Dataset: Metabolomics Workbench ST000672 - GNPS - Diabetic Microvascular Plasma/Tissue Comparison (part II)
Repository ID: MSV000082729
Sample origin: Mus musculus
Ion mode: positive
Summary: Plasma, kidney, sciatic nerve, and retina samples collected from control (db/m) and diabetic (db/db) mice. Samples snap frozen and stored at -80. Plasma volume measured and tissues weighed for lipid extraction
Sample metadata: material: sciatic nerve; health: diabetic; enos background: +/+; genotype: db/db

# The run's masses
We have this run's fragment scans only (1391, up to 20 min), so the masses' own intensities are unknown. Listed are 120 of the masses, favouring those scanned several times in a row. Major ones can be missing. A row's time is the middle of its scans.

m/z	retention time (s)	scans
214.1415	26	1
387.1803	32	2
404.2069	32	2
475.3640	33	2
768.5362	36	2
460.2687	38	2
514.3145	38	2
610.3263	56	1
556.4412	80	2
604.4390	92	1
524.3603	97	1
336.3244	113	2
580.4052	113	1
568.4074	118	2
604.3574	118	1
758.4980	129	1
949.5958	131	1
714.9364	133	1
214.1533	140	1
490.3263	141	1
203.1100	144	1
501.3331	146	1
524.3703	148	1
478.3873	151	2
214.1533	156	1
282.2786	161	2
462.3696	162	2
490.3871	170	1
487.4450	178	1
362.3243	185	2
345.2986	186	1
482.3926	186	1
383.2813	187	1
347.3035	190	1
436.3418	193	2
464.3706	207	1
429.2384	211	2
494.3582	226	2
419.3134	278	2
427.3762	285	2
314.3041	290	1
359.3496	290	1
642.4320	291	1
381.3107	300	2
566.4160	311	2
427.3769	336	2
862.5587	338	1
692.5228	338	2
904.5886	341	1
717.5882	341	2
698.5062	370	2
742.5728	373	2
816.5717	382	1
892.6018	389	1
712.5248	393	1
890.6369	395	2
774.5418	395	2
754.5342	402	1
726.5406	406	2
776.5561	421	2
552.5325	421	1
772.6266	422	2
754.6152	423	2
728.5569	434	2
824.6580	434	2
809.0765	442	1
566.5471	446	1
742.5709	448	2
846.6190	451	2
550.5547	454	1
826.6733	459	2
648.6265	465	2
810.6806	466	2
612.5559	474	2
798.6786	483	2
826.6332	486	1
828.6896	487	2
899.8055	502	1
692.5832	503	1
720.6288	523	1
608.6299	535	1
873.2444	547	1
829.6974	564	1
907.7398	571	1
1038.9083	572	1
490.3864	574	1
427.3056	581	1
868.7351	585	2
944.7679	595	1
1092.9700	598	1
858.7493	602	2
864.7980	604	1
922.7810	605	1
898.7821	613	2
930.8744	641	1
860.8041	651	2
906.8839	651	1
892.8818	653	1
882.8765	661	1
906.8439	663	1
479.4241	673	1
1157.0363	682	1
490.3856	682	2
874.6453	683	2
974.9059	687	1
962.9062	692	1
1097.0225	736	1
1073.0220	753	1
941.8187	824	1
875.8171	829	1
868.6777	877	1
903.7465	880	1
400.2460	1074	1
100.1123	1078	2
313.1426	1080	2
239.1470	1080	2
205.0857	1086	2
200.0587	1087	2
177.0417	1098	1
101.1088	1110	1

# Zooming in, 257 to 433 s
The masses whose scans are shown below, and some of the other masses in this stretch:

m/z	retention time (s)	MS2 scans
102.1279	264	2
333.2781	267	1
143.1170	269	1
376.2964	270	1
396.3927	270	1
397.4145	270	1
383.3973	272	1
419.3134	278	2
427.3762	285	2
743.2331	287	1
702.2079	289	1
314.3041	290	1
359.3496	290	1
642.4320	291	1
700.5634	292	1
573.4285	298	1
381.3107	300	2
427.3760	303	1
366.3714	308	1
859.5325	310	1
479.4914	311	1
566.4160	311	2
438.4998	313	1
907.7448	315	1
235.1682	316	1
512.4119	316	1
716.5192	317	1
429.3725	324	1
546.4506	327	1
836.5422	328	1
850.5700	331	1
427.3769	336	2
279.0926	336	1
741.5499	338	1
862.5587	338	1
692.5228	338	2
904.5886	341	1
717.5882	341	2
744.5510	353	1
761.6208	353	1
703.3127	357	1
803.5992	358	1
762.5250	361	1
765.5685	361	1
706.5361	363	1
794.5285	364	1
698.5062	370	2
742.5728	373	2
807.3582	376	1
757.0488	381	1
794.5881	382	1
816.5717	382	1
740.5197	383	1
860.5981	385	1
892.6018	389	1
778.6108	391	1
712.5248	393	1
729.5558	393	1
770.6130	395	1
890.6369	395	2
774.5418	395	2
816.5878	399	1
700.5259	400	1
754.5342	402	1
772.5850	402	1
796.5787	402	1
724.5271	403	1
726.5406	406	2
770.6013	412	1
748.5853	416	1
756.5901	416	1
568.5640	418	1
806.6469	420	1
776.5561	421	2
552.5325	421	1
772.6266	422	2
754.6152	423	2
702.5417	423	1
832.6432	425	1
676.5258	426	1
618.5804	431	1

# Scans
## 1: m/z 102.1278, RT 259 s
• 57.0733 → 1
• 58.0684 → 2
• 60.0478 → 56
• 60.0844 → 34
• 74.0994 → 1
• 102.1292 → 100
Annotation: Best ion formula, uncertain: C6H16N+.

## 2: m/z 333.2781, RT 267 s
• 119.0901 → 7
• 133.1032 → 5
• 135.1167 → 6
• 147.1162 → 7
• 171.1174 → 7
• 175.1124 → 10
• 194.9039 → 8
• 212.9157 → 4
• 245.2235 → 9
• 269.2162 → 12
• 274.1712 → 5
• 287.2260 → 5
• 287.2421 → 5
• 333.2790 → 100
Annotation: Best ion formula, uncertain: C22H37O2+.

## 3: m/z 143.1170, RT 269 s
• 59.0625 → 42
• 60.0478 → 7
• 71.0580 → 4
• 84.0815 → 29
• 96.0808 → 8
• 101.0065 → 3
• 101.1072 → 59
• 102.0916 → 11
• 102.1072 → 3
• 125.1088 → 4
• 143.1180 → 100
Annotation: Likely formula C7H14N2O ([M+H]+, ion C7H15N2O+).
Annotated peaks: 84.0815 C5H10N+ (loss of C2H5NO); 96.0808 C6H10N+ (loss of CH5NO); 101.1072 C5H13N2+ (loss of C2H2O); 102.0916 C5H12NO+ (loss of C2H3N); 143.1180 C7H15N2O+ (precursor)

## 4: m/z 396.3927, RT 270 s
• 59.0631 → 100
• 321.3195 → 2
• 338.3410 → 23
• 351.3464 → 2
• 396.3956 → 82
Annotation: Best ion formula, uncertain: C24H50N3O+. This ion alone may not settle the call.

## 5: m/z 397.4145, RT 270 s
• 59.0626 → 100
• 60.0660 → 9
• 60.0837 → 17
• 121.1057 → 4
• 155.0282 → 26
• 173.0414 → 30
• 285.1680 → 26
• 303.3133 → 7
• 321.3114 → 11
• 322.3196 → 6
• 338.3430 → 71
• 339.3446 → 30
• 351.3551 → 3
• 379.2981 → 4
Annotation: Likely formula C25H53N2O ([M]+, ion C25H53N2O+).

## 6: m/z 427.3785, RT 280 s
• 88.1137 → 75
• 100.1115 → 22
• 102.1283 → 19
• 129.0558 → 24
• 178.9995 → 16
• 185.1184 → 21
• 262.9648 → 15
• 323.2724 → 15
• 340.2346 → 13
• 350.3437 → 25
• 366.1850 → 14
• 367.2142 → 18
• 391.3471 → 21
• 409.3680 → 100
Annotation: Best ion formula, uncertain: C26H51O4+. This scan alone may not settle the call.

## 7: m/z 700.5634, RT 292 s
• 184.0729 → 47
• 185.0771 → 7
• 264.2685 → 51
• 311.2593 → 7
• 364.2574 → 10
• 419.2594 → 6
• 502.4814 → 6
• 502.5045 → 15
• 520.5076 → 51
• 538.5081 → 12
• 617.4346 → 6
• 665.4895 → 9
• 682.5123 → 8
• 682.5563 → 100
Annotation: Losses from the precursor: H2O to 682.5563. No confident formula. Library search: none. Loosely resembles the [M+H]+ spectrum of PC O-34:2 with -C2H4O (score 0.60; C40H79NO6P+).

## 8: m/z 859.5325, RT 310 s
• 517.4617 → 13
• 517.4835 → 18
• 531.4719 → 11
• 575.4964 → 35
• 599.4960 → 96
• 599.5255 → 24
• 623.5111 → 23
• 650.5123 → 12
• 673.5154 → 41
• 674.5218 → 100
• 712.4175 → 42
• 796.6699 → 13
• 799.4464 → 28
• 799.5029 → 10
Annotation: Best ion formula, uncertain: C45H80O13P+. This scan alone may not settle the call.
Annotated peaks: 517.4617 C34H61O3+; 517.4835 C31H65O5+; 599.5255 C36H71O6+; 623.5111 C34H71O9+; 650.5123 C39H70O7+•; 673.5154 C38H74O7P+

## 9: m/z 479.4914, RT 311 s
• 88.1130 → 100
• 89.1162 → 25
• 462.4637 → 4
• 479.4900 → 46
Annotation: Likely formula C31H62N2O ([M+H]+, ion C31H63N2O+). This scan alone may not settle the call.
Annotated peaks: 88.1130 C5H14N+; 479.4900 C31H63N2O+ (precursor)
Possible structures for C31H62N2O [M+H]+ (probability): CCCCCCCCCCCCCCCCCCCCCC(=O)NC1CC(C)(C)NC(C)(C)C1 (in silico) (17%); none of these (83%)

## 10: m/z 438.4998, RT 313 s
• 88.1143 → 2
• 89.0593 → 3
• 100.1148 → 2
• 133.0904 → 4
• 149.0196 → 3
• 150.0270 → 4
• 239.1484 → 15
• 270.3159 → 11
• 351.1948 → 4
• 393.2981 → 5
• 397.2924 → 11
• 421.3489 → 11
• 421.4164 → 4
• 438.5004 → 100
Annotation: Fragments with one fitting formula: 89.0593 C4H9O2+. No confident formula. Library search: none.

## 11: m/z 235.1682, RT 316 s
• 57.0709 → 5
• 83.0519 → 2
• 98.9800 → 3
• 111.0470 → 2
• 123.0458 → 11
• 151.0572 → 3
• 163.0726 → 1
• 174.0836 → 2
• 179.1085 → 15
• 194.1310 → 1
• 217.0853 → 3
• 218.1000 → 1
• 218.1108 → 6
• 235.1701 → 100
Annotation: Best ion formula, uncertain: C15H23O2+. The call may need more than this one scan.

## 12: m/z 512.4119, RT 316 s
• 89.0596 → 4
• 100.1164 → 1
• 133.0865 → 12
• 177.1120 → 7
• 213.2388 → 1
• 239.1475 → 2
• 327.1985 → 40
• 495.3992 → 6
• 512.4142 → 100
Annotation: Best ion formula, uncertain: C26H58NO8+. This scan alone may not settle the call.

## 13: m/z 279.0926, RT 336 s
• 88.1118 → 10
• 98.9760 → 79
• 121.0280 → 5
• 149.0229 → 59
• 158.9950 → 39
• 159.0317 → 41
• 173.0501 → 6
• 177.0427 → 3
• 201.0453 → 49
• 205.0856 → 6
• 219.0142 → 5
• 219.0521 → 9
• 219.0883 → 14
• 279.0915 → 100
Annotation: Ion formula C18H16OP+; adduct and structure open. Some main peaks are unassigned, so the spectrum may be mixed.

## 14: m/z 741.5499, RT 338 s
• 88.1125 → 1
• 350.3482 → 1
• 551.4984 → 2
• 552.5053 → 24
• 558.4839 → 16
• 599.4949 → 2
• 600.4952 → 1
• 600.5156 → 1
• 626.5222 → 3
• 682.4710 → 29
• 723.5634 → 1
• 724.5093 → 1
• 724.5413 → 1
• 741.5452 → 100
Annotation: Candidate ion formulas, none certain: C41H78N2O7P+, score 0.13. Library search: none.

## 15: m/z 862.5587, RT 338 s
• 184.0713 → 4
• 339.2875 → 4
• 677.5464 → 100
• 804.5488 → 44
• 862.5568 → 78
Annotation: Ion formula C48H81NO10P+; adduct and structure open.

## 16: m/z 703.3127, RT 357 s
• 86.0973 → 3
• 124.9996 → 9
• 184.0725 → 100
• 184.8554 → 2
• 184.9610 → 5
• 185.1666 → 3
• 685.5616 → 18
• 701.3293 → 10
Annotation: Candidate ion formulas, none certain: C38H44FN4O8+, score 0.84. The first would be C38H43FN4O8 as [M+H]+. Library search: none.

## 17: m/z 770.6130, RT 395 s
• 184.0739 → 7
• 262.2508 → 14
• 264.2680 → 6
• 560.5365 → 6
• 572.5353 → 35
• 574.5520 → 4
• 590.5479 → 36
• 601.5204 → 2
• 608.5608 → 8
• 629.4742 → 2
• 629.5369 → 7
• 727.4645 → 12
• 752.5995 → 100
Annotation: Likely formula C44H83NO9 ([M+H]+, ion C44H84NO9+). Likely class: Sphingolipids.
Annotated peaks: 264.2680 C18H34N+; 590.5479 C38H72NO3+; 608.5608 C38H74NO4+; 629.5369 C37H73O7+; 752.5995 C44H82NO8+ (loss of H2O)

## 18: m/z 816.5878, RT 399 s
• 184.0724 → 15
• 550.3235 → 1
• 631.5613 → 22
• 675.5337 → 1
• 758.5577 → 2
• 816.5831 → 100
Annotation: [M+H]+ of PC O-40:8, C48H82NO7P (rule-based lipid annotation).
Annotated peaks: 184.0724 C5H15NO4P+; 816.5831 C48H83NO7P+ (precursor)

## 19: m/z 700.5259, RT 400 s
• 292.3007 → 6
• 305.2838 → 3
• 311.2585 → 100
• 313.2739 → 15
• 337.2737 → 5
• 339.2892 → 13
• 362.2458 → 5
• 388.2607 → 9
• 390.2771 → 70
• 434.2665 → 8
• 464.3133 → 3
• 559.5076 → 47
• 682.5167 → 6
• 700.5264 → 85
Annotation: Likely formula C39H74NO7P ([M+H]+, ion C39H75NO7P+). Likely class: Glycerophospholipids.
Annotated peaks: 292.3007 C20H38N+; 311.2585 C19H35O3+; 313.2739 C19H37O3+; 337.2737 C21H37O3+; 339.2892 C21H39O3+; 388.2607 C20H39NO4P+; 390.2771 C20H41NO4P+; 434.2665 C21H41NO6P+; 559.5076 C37H67O3+; 682.5167 C39H73NO6P+ (loss of H2O); 700.5264 C39H75NO7P+ (precursor)

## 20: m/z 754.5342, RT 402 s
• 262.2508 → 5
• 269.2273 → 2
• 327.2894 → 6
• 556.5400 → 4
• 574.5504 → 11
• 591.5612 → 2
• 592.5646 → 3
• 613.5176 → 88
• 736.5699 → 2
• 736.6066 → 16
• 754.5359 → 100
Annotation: Fragments are those of a phosphatidylethanolamine. Mass fits PE 37:4, C42H76NO8P, as [M+H]+.
Annotated peaks: 327.2894 C20H39O3+; 613.5176 C40H69O4+; 754.5359 C42H77NO8P+ (precursor)

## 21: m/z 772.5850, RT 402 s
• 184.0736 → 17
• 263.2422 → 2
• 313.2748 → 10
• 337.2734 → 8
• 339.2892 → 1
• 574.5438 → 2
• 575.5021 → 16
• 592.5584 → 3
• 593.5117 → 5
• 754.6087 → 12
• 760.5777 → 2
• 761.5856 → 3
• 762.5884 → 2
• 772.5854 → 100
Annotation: Formula only (level 4): ion C43H83NO8P+; adduct uncertain.
Annotated peaks: 184.0736 C5H15NO4P+; 313.2748 C19H37O3+; 337.2734 C21H37O3+; 339.2892 C21H39O3+; 574.5438 C34H72NO5+; 575.5021 C37H67O4+; 593.5117 C37H69O5+; 772.5854 C43H83NO8P+ (precursor)

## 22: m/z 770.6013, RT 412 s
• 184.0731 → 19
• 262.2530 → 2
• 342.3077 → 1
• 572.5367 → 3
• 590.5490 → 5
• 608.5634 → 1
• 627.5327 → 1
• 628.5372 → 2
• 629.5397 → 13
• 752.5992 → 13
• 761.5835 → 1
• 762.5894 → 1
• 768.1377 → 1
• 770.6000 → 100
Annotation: [M+H]+ of PC O-36:3, C44H84NO7P (rule-based lipid annotation).
Annotated peaks: 184.0731 C5H15NO4P+; 262.2530 C18H32N+; 590.5490 C38H72NO3+; 627.5327 C41H71O4+; 752.5992 C44H83NO6P+ (loss of H2O); 770.6000 C44H85NO7P+ (precursor)

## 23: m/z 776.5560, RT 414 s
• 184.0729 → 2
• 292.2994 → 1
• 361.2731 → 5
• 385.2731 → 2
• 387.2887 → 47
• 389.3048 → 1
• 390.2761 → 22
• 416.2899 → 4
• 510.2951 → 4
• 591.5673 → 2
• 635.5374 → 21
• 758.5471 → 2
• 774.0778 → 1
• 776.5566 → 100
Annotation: Likely formula C45H78NO7P ([M+H]+, ion C45H79NO7P+). Likely class: Glycerophospholipids.
Annotated peaks: 361.2731 C23H37O3+; 387.2887 C25H39O3+; 390.2761 C20H41NO4P+; 416.2899 C22H43NO4P+; 510.2951 C27H45NO6P+; 758.5471 C45H77NO6P+ (loss of H2O); 776.5566 C45H79NO7P+ (precursor)

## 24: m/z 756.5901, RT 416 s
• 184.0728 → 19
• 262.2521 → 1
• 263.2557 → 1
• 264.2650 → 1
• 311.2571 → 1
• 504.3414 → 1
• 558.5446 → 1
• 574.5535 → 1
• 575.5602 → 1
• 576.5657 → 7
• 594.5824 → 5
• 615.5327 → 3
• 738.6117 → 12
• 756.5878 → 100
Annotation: Best ion formula, uncertain: C43H83NO7P+.
Annotated peaks: 184.0728 C5H15NO4P+; 262.2521 C18H32N+; 594.5824 C38H76NO3+; 615.5327 C40H71O4+; 756.5878 C43H83NO7P+ (precursor)

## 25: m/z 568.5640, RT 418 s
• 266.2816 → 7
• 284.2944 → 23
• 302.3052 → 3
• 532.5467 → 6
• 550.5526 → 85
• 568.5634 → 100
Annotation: [M+H]+ of Cer 36:0;O2, C36H73NO3; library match, given at the level the spectrum supports. Compound class: ceramide.
Annotated peaks: 284.2944 C18H38NO+; 302.3052 C18H40NO2+; 532.5467 C36H70NO+ (loss of 2 H2O); 550.5526 C36H72NO2+ (loss of H2O); 568.5634 C36H74NO3+ (precursor)

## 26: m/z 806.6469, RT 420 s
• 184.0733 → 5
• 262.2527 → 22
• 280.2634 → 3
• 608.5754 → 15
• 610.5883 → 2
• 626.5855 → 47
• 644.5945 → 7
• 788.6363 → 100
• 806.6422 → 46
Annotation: Likely formula C48H87NO8 ([M+H]+, ion C48H88NO8+). Likely class: Sphingolipids.
Annotated peaks: 262.2527 C18H32N+; 608.5754 C42H74NO+; 626.5855 C42H76NO2+; 788.6363 C48H86NO7+ (loss of H2O); 806.6422 C48H88NO8+ (precursor)

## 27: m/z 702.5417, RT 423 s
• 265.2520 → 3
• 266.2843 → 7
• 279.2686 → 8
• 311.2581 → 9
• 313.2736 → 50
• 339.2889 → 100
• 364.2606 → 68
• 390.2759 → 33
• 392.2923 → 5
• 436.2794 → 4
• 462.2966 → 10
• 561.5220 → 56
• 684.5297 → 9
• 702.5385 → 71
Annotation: Ion formula C39H77NO7P+; adduct and structure open. Likely class: Glycerophospholipids.
Annotated peaks: 266.2843 C18H36N+; 279.2686 C19H35O+; 311.2581 C19H35O3+; 313.2736 C19H37O3+; 339.2889 C21H39O3+; 364.2606 C18H39NO4P+; 390.2759 C20H41NO4P+; 392.2923 C20H43NO4P+; 462.2966 C23H45NO6P+; 561.5220 C37H69O3+; 684.5297 C39H75NO6P+ (loss of H2O); 702.5385 C39H77NO7P+ (precursor)

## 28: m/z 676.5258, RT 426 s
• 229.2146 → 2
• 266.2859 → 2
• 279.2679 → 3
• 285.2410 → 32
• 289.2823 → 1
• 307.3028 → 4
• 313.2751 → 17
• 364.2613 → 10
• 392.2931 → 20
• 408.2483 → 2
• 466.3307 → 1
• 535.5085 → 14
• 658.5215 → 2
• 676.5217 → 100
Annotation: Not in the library, but it fragments like PE O-36:2 offset by -54.0470 = -C4H6. Formula C37H74NO7P, [M+H]+. The scaffold is a hypothesis.
Annotated peaks: 266.2859 C18H36N+; 279.2679 C19H35O+; 285.2410 C17H33O3+; 392.2931 C20H43NO4P+; 535.5085 C35H67O3+; 676.5217 C37H75NO7P+ (precursor)

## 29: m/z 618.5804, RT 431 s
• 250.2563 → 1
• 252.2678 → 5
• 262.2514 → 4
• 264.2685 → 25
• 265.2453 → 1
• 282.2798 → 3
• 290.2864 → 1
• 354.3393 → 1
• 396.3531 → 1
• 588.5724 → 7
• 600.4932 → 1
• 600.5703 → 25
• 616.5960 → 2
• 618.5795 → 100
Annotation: Cer 18:1;O2/22:2, C40H75NO3, [M+H]+; ceramide by its class-specific fragments.
Annotated peaks: 252.2678 C17H34N+; 262.2514 C18H32N+; 264.2685 C18H34N+; 282.2798 C18H36NO+; 354.3393 C22H44NO2+; 588.5724 C39H74NO2+ (loss of CH2O); 600.5703 C40H74NO2+ (loss of H2O); 618.5795 C40H76NO3+ (precursor)

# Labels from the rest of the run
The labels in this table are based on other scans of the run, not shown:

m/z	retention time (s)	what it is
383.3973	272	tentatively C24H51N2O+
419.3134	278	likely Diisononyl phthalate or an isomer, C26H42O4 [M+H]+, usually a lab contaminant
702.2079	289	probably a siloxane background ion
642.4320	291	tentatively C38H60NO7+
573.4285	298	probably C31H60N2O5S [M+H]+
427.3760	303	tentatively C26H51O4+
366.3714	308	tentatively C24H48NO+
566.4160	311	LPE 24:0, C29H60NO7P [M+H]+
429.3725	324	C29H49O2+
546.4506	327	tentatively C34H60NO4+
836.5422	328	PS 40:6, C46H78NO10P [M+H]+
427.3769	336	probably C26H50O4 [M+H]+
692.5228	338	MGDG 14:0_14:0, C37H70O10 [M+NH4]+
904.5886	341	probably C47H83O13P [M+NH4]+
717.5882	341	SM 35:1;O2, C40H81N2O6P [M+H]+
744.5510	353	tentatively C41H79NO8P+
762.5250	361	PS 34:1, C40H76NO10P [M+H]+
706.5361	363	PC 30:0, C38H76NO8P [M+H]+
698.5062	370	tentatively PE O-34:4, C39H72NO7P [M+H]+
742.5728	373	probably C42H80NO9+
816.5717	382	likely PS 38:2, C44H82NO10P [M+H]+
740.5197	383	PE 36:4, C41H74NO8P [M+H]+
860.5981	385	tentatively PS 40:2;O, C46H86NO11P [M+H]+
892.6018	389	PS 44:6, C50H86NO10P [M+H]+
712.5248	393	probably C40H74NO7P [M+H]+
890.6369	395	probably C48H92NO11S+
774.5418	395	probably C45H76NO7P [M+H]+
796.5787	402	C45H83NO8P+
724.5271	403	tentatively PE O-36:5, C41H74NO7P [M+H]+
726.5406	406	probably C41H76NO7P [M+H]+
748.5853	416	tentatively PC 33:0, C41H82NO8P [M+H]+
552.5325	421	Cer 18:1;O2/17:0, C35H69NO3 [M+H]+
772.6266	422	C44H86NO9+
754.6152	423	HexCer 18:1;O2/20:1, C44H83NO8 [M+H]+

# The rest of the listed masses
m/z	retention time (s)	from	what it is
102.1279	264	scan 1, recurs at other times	tentatively C6H16N+ (perhaps background, or a peak's tail)
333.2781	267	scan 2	tentatively C22H37O2+
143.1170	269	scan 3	probably C7H14N2O [M+H]+
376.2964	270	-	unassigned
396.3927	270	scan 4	tentatively C24H50N3O+
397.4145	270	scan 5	probably C25H53N2O [M]+
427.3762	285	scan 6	tentatively C26H51O4+
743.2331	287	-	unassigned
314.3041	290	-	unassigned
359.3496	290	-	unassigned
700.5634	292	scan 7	unassigned
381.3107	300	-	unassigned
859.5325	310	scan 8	tentatively C45H80O13P+
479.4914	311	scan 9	probably C31H62N2O [M+H]+
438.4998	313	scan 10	unassigned
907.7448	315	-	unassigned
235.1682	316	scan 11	tentatively C15H23O2+
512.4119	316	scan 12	tentatively C26H58NO8+
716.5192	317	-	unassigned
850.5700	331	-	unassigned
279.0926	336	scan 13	probably C18H16OP+ (the spectrum may be mixed)
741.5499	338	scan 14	unassigned
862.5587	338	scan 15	probably C48H81NO10P+
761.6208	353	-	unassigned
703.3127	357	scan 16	unassigned
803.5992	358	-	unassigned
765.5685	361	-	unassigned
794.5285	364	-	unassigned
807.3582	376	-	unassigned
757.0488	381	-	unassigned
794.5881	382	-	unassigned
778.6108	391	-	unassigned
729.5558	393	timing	probably [M+NH4]+ of the molecule that gives 712.5248 (C40H74NO7P)
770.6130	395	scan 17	probably C44H83NO9 [M+H]+
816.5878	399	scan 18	PC O-40:8, C48H82NO7P [M+H]+
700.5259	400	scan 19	probably C39H74NO7P [M+H]+
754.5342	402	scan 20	PE 37:4, C42H76NO8P [M+H]+
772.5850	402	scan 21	C43H83NO8P+
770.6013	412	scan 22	PC O-36:3, C44H84NO7P [M+H]+
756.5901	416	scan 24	tentatively C43H83NO7P+
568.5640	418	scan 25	putatively Cer 36:0;O2, C36H73NO3 [M+H]+
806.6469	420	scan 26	probably C48H87NO8 [M+H]+
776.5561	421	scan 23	probably C45H78NO7P [M+H]+
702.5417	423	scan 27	C39H77NO7P+
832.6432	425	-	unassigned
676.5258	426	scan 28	probably C37H74NO7P [M+H]+
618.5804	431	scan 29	Cer 18:1;O2/22:2, C40H75NO3 [M+H]+

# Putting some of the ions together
- At 393 s, 2 masses probably come from one molecule, C40H74NO7P: 712.5248 [M+H]+ and 729.5558 [M+NH4]+.